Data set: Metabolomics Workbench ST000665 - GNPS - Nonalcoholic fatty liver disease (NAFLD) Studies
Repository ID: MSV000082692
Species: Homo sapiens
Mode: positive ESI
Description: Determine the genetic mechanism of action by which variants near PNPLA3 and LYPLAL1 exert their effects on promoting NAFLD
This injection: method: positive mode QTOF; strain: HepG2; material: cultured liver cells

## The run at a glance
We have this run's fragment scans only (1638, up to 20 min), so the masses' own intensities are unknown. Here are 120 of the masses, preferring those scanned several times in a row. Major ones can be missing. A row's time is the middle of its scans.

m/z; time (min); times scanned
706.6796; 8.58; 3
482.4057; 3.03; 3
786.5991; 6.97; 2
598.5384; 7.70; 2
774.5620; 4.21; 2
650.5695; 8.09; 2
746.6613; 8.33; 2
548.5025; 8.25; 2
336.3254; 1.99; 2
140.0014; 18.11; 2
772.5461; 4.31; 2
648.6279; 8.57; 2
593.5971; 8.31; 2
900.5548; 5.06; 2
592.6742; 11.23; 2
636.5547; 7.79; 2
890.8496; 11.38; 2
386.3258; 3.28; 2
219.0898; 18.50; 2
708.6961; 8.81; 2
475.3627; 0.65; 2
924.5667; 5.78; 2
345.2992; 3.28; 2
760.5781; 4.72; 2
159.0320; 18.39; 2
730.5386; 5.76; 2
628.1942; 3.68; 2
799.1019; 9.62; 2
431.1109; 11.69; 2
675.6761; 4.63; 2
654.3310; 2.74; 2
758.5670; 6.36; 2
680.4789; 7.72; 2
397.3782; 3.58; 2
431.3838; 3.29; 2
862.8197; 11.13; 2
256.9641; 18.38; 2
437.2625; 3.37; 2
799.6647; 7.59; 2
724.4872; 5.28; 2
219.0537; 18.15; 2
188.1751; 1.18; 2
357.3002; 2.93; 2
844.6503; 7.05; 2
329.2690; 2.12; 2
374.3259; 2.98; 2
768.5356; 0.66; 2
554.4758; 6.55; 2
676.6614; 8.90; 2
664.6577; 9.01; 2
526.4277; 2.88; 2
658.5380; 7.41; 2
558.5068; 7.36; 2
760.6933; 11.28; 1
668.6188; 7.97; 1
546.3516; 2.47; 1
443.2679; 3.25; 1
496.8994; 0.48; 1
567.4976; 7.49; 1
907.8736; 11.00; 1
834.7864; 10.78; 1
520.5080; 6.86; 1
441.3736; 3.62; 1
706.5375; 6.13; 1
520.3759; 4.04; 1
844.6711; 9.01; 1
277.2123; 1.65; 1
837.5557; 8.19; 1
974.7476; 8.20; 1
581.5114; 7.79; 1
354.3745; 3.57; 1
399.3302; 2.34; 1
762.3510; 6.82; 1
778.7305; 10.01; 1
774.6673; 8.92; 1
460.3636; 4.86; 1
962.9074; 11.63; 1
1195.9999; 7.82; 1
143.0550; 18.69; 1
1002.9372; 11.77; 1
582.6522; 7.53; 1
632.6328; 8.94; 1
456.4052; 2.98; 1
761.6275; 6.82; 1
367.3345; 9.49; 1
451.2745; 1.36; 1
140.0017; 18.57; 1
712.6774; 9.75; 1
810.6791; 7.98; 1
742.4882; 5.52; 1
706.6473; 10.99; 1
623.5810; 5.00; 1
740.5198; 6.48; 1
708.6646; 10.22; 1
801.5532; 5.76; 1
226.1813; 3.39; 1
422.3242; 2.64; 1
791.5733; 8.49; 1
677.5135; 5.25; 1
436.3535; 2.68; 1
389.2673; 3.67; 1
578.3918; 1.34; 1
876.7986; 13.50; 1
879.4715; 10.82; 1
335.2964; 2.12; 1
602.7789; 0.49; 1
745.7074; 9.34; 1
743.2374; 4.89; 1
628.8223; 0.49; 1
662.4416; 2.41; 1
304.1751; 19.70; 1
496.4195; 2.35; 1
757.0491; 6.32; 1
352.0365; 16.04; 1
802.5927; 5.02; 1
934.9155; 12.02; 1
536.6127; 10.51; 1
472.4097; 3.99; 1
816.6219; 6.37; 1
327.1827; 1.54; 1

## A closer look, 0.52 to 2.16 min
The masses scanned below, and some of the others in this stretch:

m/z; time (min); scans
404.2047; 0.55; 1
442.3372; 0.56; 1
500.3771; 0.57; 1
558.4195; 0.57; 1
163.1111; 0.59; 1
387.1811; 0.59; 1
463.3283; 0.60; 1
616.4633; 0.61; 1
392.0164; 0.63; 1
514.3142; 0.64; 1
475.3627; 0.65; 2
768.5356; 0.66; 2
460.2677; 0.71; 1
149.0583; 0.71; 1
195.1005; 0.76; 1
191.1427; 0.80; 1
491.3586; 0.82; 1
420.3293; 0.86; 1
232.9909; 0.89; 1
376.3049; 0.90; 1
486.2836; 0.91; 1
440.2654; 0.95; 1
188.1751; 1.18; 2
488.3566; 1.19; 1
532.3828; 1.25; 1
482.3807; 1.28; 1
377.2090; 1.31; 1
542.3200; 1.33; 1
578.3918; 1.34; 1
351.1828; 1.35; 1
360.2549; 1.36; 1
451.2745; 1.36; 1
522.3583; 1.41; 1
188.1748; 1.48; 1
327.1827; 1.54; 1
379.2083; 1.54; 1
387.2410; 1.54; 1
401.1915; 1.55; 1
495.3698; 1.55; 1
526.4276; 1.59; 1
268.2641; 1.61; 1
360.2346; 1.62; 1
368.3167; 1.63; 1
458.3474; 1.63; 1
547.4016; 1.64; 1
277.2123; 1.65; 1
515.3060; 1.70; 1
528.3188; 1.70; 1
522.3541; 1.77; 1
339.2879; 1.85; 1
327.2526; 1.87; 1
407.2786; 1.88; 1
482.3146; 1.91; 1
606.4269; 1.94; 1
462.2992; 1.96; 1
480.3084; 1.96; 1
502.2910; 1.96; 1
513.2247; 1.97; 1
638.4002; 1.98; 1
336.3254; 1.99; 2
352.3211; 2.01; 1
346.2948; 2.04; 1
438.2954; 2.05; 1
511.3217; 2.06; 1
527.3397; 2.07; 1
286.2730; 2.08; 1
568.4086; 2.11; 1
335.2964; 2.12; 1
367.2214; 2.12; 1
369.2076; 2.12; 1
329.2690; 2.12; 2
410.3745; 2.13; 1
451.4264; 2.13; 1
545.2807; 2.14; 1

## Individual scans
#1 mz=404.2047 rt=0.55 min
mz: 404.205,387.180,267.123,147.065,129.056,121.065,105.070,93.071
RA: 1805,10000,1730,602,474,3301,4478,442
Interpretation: C22H30NO6+; most likely C22H26O6 as [M+NH4]+. No structure assigned. Confidence 0.99.
Ranked candidates for C22H26O6 [M+NH4]+: Cc1ccc(C2OC3COC(c4ccc(C)cc4)OC3C(C(O)CO)O2)cc1: 0.47 | Cc1cccc(C2OC3COC(c4cccc(C)c4)OC3C(C(O)CO)O2)c1: 0.06 | Cc1ccccc1C1OC2COC(c3ccccc3C)OC2C(C(O)CO)O1: 0.05 | Cc1ccc(C2OCC(C3OC(c4ccc(C)cc4)OC3C(O)CO)O2)cc1: 0.04 | none of these: 0.38
Peak formulas, by exact mass: 404.205 = precursor | 387.180 = C22H27O6+ | 267.123 = C14H19O5+ | 147.065 = C6H11O4+ | 129.056 = C6H9O3+ | 121.065 = C8H9O+ | 105.070 = C8H9+ | 93.071 = C7H9+

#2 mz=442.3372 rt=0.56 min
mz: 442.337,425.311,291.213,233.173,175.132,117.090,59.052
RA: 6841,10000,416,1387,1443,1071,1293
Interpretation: Best ion formula, uncertain: C21H48NO8+. This spectrum alone may not be enough to confirm it. Confidence 0.55.
Ranked candidates for C21H44O8 [M+NH4]+: PPG (7), CC(O)COC(C)COC(C)COC(C)COC(C)COC(C)COC(C)CO: 0.23 | CC(O)COCC(C)OCC(C)OCC(C)OCC(C)OCC(C)OCC(C)O: 0.03 | none of these: 0.74
Peak formulas, by exact mass: 442.337 = precursor | 425.311 = C21H45O8+ | 175.132 = C9H19O3+

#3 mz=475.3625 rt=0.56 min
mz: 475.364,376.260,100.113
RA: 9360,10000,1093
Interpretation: Fragments with one fitting formula: 100.113 C6H14N+. Candidate ion formulas, none certain: C27H47N4O3+ 0.09.

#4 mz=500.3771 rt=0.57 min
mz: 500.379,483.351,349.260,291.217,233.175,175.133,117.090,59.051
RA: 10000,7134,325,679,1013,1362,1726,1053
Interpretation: [M+NH4]+ of C24H50O9; a weak lead is PPG (8), CC(O)COC(C)COC(C)COC(C)COC(C)COC(C)COC(C)COC(C)CO or something close to it. Confidence 0.68.
Ranked candidates for C24H50O9 [M+NH4]+: PPG (8), CC(O)COC(C)COC(C)COC(C)COC(C)COC(C)COC(C)COC(C)CO: 0.20 | CC(O)COC(C)COC(C)COC(C)COCC(C)OCC(C)OCC(C)OCC(C)O: 0.07 | OCCCOCCCOCCCOCCCOCCCOCCCOCCCOCCCO: 0.06 | none of these: 0.67
Peak formulas, by exact mass: 500.379 = precursor | 483.351 = C24H51O9+ | 233.175 = C12H25O4+ | 175.133 = C9H19O3+ | 117.090 = C6H13O2+

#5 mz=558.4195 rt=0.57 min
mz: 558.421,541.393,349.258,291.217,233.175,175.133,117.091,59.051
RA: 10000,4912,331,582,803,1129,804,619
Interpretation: [M+NH4]+ of C27H56O10; best candidate, uncertain: PPG (9), CC(O)COC(C)COC(C)COC(C)COC(C)COC(C)COC(C)COC(C)COC(C)CO. Confidence 0.67.
Ranked candidates for C27H56O10 [M+NH4]+: PPG (9), CC(O)COC(C)COC(C)COC(C)COC(C)COC(C)COC(C)COC(C)COC(C)CO: 0.67 | none of these: 0.33
Peak formulas, by exact mass: 558.421 = precursor | 541.393 = C27H57O10+ | 291.217 = C15H31O5+ | 233.175 = C12H25O4+ | 175.133 = C9H19O3+ | 117.091 = C6H13O2+

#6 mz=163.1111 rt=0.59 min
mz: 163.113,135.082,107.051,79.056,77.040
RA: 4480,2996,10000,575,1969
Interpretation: Ion formula C11H15O+; adduct and structure open. A better scan would help confirm this. Some main peaks are unassigned, so the spectrum may be mixed.

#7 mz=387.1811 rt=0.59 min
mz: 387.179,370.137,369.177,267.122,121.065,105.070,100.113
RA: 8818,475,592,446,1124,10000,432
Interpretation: Comes out with scan 1, and the two masses fit one molecule, C22H26O6, as [M+NH4]+ there and [M+H]+ here. The ion is then C22H27O6+.
Ranked candidates for C22H26O6 [M+H]+: Cc1ccc(C2OC3COC(c4ccc(C)cc4)OC3C(C(O)CO)O2)cc1: 0.51 | Cc1ccc(C2OCC(C3OC(c4ccc(C)cc4)OC3C(O)CO)O2)cc1: 0.05 | Cc1ccc(C2OCC(C(O)C(O)C3COC(c4ccc(C)cc4)O3)O2)cc1: 0.04 | none of these: 0.40
Peak formulas, by exact mass: 387.179 = precursor | 267.122 = C14H19O5+ | 121.065 = C8H9O+ | 105.070 = C8H9+

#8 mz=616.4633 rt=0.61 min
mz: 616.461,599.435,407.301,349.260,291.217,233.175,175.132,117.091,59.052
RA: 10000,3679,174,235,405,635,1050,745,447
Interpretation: [M+NH4]+ of C30H62O11; best candidate, uncertain: PPG (10), CC(O)COC(C)COC(C)COC(C)COC(C)COC(C)COC(C)COC(C)COC(C)COC(C)CO. Confidence 0.67.
Ranked candidates for C30H62O11 [M+NH4]+: PPG (10), CC(O)COC(C)COC(C)COC(C)COC(C)COC(C)COC(C)COC(C)COC(C)COC(C)CO: 0.67 | CC(O)COC(C)COC(C)COC(C)COC(C)COCC(C)OCC(C)OCC(C)OCC(C)OCC(C)O: 0.11 | none of these: 0.22
Peak formulas, by exact mass: 616.461 = precursor | 599.435 = C30H63O11+ | 291.217 = C15H31O5+ | 233.175 = C12H25O4+ | 175.132 = C9H19O3+ | 117.091 = C6H13O2+

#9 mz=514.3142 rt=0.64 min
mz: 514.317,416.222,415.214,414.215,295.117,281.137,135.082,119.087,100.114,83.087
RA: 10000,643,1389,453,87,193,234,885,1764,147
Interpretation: Fragments with one fitting formula: 119.087 C9H11+, 83.087 C6H11+.

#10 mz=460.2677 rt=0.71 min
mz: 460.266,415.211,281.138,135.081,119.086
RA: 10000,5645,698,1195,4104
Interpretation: Best ion formula, uncertain: C26H38NO6+. Confidence 0.59.
Peak formulas, by exact mass: 460.266 = precursor | 415.211 = C24H31O6+ | 281.138 = C15H21O5+ | 135.081 = C9H11O+ | 119.086 = C9H11+

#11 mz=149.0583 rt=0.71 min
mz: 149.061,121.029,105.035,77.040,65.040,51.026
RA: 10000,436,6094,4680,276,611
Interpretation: Best ion formula, uncertain: C9H9O2+. A better scan would help confirm this. Confidence 0.82.
Peak formulas, by exact mass: 149.061 = precursor | 121.029 = C7H5O2+ | 105.035 = C7H5O+

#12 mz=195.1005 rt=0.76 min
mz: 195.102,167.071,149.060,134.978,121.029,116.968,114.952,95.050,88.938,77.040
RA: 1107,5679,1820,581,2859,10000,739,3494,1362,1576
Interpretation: Ion formula C11H15O3+; adduct and structure open. Confidence 0.90.
Peak formulas, by exact mass: 195.102 = precursor | 167.071 = C9H11O3+ | 149.060 = C9H9O2+ | 121.029 = C7H5O2+ | 95.050 = C6H7O+

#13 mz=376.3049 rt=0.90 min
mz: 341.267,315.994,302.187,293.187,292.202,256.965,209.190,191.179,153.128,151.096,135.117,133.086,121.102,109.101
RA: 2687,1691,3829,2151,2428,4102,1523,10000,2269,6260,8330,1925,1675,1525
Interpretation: Best ion formula, uncertain: C20H42NO5+. Confidence 0.75.
Peak formulas, by exact mass: 341.267 = C20H37O4+ | 191.179 = C14H23+ | 153.128 = C10H17O+ | 151.096 = C6H15O4+ | 135.117 = C10H15+ | 121.102 = C9H13+ | 109.101 = C8H13+

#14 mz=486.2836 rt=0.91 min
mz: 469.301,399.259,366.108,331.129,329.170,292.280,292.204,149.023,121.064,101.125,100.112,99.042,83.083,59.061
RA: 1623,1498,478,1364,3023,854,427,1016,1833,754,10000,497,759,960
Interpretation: Fragments with one fitting formula: 100.112 C6H14N+, 59.061 C2H7N2+.

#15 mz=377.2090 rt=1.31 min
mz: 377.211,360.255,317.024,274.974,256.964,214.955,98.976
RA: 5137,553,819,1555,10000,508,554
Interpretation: Ion formula C20H34KO4+; adduct and structure open. Another ion of the same compound would help confirm this. Some main peaks are unassigned, so the spectrum may be mixed.

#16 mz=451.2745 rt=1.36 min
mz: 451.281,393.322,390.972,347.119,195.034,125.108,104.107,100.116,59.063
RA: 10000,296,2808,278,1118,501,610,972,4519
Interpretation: Fragments with one fitting formula: 125.108 C7H13N2+, 104.107 C5H14NO+.

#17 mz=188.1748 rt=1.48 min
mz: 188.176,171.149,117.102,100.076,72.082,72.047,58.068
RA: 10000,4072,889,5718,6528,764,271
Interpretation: Ion formula C9H22N3O+; adduct and structure open. Confidence 1.00.
Peak formulas, by exact mass: 188.176 = precursor | 171.149 = C9H19N2O+ | 117.102 = C5H13N2O+ | 100.076 = C5H10NO+

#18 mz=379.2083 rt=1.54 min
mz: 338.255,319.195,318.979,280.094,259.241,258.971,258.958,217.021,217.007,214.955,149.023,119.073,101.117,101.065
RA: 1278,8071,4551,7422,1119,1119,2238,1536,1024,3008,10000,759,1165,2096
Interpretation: Best ion formula, uncertain: C21H31O6+. Another ion of the same compound would help confirm this.

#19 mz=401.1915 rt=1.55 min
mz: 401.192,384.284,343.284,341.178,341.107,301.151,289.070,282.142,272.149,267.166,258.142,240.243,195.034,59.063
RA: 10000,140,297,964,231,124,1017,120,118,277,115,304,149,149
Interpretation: Best ion formula, uncertain: C21H30NaO6+.

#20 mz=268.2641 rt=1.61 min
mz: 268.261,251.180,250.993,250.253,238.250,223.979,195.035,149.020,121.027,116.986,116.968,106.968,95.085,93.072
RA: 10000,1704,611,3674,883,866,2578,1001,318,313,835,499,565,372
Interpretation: Losses from the precursor: H2O to 250.253. Fragments with one fitting formula: 95.085 C7H11+.

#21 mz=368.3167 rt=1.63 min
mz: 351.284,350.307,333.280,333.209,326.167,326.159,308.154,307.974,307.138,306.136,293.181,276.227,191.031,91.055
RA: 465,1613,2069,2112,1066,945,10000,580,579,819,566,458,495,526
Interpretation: Losses from the precursor: H2O to 350.307, H2O + NH3 to 333.280. Fragments with one fitting formula: 91.055 C7H7+.

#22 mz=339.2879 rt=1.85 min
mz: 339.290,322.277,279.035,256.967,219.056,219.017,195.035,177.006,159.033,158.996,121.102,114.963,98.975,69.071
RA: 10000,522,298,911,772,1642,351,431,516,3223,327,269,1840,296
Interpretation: Fragments with one fitting formula: 121.102 C9H13+, 69.071 C5H9+.

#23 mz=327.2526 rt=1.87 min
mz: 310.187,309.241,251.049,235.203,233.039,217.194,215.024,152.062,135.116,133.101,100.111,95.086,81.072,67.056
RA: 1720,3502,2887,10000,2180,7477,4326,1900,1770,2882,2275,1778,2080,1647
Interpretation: Ion formula C19H35O4+; adduct and structure open. A better scan would help confirm this.

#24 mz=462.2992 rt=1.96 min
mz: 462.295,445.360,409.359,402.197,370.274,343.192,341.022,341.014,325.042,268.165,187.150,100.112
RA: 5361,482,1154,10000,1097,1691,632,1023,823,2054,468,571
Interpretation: Best ion formula, uncertain: C23H45NO6P+. Another ion of the same compound would help confirm this.

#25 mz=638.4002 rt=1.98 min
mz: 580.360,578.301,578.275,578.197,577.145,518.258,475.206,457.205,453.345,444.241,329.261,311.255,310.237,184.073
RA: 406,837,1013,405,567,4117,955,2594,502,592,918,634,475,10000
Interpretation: Best ion formula, uncertain: C31H61NO10P+. Confidence 0.59.
Peak formulas, by exact mass: 580.360 = C28H55NO9P+ | 310.237 = C18H32NO3+ | 184.073 = C5H15NO4P+

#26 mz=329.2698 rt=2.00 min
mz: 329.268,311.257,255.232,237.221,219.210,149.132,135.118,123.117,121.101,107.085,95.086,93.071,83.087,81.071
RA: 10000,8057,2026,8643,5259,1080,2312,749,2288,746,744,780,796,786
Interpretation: Ion formula C19H37O4+; adduct and structure open. Confidence 1.00. Class: Glycerolipids.
Peak formulas, by exact mass: 329.268 = precursor | 311.257 = C19H35O3+ | 255.232 = C16H31O2+ | 237.221 = C16H29O+ | 219.210 = C16H27+ | 149.132 = C11H17+ | 135.118 = C10H15+ | 123.117 = C9H15+ | 121.101 = C9H13+ | 107.085 = C8H11+ | 95.086 = C7H11+ | 93.071 = C7H9+ | 83.087 = C6H11+

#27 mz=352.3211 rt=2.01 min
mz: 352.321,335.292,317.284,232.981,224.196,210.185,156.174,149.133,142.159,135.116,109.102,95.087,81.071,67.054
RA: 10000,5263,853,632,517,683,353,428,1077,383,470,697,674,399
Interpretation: C22H42NO2+; most likely C22H41NO2 as [M+H]+. No structure assigned. Confidence 0.77.
Peak formulas, by exact mass: 352.321 = precursor | 335.292 = C22H39O2+ | 317.284 = C22H37O+ | 210.185 = C13H24NO+ | 149.133 = C11H17+ | 142.159 = C9H20N+ | 135.116 = C10H15+ | 109.102 = C8H13+ | 81.071 = C6H9+ | 67.054 = C5H7+

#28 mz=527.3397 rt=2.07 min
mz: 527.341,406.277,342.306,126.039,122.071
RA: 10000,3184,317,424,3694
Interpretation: C30H47N4O2S+; most likely C30H47N4O2S as [M]+. No structure assigned. Confidence 0.93. Class: Diazines.
Ranked candidates for C30H47N4O2S [M]+: CCCCCC=CCC=CCCCCCCCC(=O)OCCc1sc[n+](Cc2cnc(C)nc2N)c1C (in silico): 0.13 | CCCCCC=CCC=CCCCCCCCC(=O)Nc1nc(C)ncc1C[n+]1csc(CCO)c1C (in silico): 0.06 | none of these: 0.81
Peak formulas, by exact mass: 527.341 = precursor | 122.071 = C6H8N3+

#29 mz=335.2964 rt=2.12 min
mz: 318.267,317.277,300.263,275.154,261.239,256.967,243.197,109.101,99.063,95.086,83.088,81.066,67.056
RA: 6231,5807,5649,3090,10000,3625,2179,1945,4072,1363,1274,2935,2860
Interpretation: Fragments with one fitting formula: 109.101 C8H13+, 95.086 C7H11+.

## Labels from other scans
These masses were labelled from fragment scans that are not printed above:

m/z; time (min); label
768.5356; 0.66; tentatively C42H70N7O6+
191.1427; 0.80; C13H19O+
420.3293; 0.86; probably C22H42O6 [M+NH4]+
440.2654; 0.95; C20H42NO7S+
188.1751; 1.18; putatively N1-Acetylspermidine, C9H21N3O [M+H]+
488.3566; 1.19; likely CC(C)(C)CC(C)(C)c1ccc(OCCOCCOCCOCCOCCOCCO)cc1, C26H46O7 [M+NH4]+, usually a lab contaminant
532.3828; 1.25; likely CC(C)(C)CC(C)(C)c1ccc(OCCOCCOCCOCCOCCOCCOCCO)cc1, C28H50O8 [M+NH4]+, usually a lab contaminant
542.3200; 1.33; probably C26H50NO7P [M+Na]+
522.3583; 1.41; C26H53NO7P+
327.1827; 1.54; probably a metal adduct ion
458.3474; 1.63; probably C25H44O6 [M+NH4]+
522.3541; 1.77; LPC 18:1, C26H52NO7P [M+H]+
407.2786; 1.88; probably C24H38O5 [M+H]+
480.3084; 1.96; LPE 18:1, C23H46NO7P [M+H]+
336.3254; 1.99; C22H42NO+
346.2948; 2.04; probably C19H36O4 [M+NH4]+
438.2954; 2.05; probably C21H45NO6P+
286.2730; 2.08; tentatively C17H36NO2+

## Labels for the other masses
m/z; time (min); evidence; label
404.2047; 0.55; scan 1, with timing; probably [M+NH4]+ of the molecule that gives 387.1811 (C22H26O6)
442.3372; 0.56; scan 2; tentatively C21H48NO8+
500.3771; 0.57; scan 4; tentatively PPG (8) or an isomer, C24H50O9 [M+NH4]+, usually a lab contaminant
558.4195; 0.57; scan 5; tentatively PPG (9), C27H56O10 [M+NH4]+, usually a lab contaminant
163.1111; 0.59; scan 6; probably C11H15O+ (the spectrum may be mixed)
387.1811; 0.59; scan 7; probably C22H26O6 [M+H]+
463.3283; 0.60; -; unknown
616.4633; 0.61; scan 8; tentatively PPG (10), C30H62O11 [M+NH4]+, usually a lab contaminant
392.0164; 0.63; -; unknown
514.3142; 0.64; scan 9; unknown
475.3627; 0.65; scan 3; unknown
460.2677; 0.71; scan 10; tentatively C26H38NO6+
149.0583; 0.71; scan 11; tentatively C9H9O2+
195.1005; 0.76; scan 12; C11H15O3+
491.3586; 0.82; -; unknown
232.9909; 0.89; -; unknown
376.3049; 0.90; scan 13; tentatively C20H42NO5+
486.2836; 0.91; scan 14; unknown
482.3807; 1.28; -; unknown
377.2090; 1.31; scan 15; probably C20H34KO4+ (the spectrum may be mixed)
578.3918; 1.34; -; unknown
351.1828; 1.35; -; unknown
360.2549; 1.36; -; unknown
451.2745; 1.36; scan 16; unknown
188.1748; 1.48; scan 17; C9H22N3O+
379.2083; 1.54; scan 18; tentatively C21H31O6+
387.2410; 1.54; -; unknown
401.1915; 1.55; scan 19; tentatively C21H30NaO6+
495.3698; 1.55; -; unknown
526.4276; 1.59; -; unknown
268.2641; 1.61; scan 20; unknown
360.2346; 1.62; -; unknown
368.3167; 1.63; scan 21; unknown
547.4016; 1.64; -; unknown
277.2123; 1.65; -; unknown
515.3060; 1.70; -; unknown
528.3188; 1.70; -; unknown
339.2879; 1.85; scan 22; unknown
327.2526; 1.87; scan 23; probably C19H35O4+
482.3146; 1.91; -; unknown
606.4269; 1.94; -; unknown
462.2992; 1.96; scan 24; tentatively C23H45NO6P+
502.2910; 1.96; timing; probably [M+Na]+ of the molecule that gives 480.3084 (LPE 18:1)
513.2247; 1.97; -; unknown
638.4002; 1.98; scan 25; tentatively C31H61NO10P+
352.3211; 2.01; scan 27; probably C22H41NO2 [M+H]+
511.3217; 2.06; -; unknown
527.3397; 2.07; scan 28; probably C30H47N4O2S [M]+
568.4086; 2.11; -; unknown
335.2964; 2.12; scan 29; unknown
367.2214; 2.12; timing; probably [M+K]+ of the molecule that gives 346.2948 (C19H36O4)
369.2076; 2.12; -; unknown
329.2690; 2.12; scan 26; C19H37O4+
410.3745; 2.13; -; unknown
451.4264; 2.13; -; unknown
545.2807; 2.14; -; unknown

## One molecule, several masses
- At 0.59 min, 2 masses probably come from one molecule, C22H26O6: 387.1811 [M+H]+ and 404.2047 [M+NH4]+.
- At 1.96 min, 2 masses probably come from one molecule, LPE 18:1 (C23H46NO7P): 480.3084 [M+H]+ and 502.2910 [M+Na]+.
- At 2.04 min, 2 masses probably come from one molecule, C19H36O4: 346.2948 [M+NH4]+ and 367.2214 [M+K]+.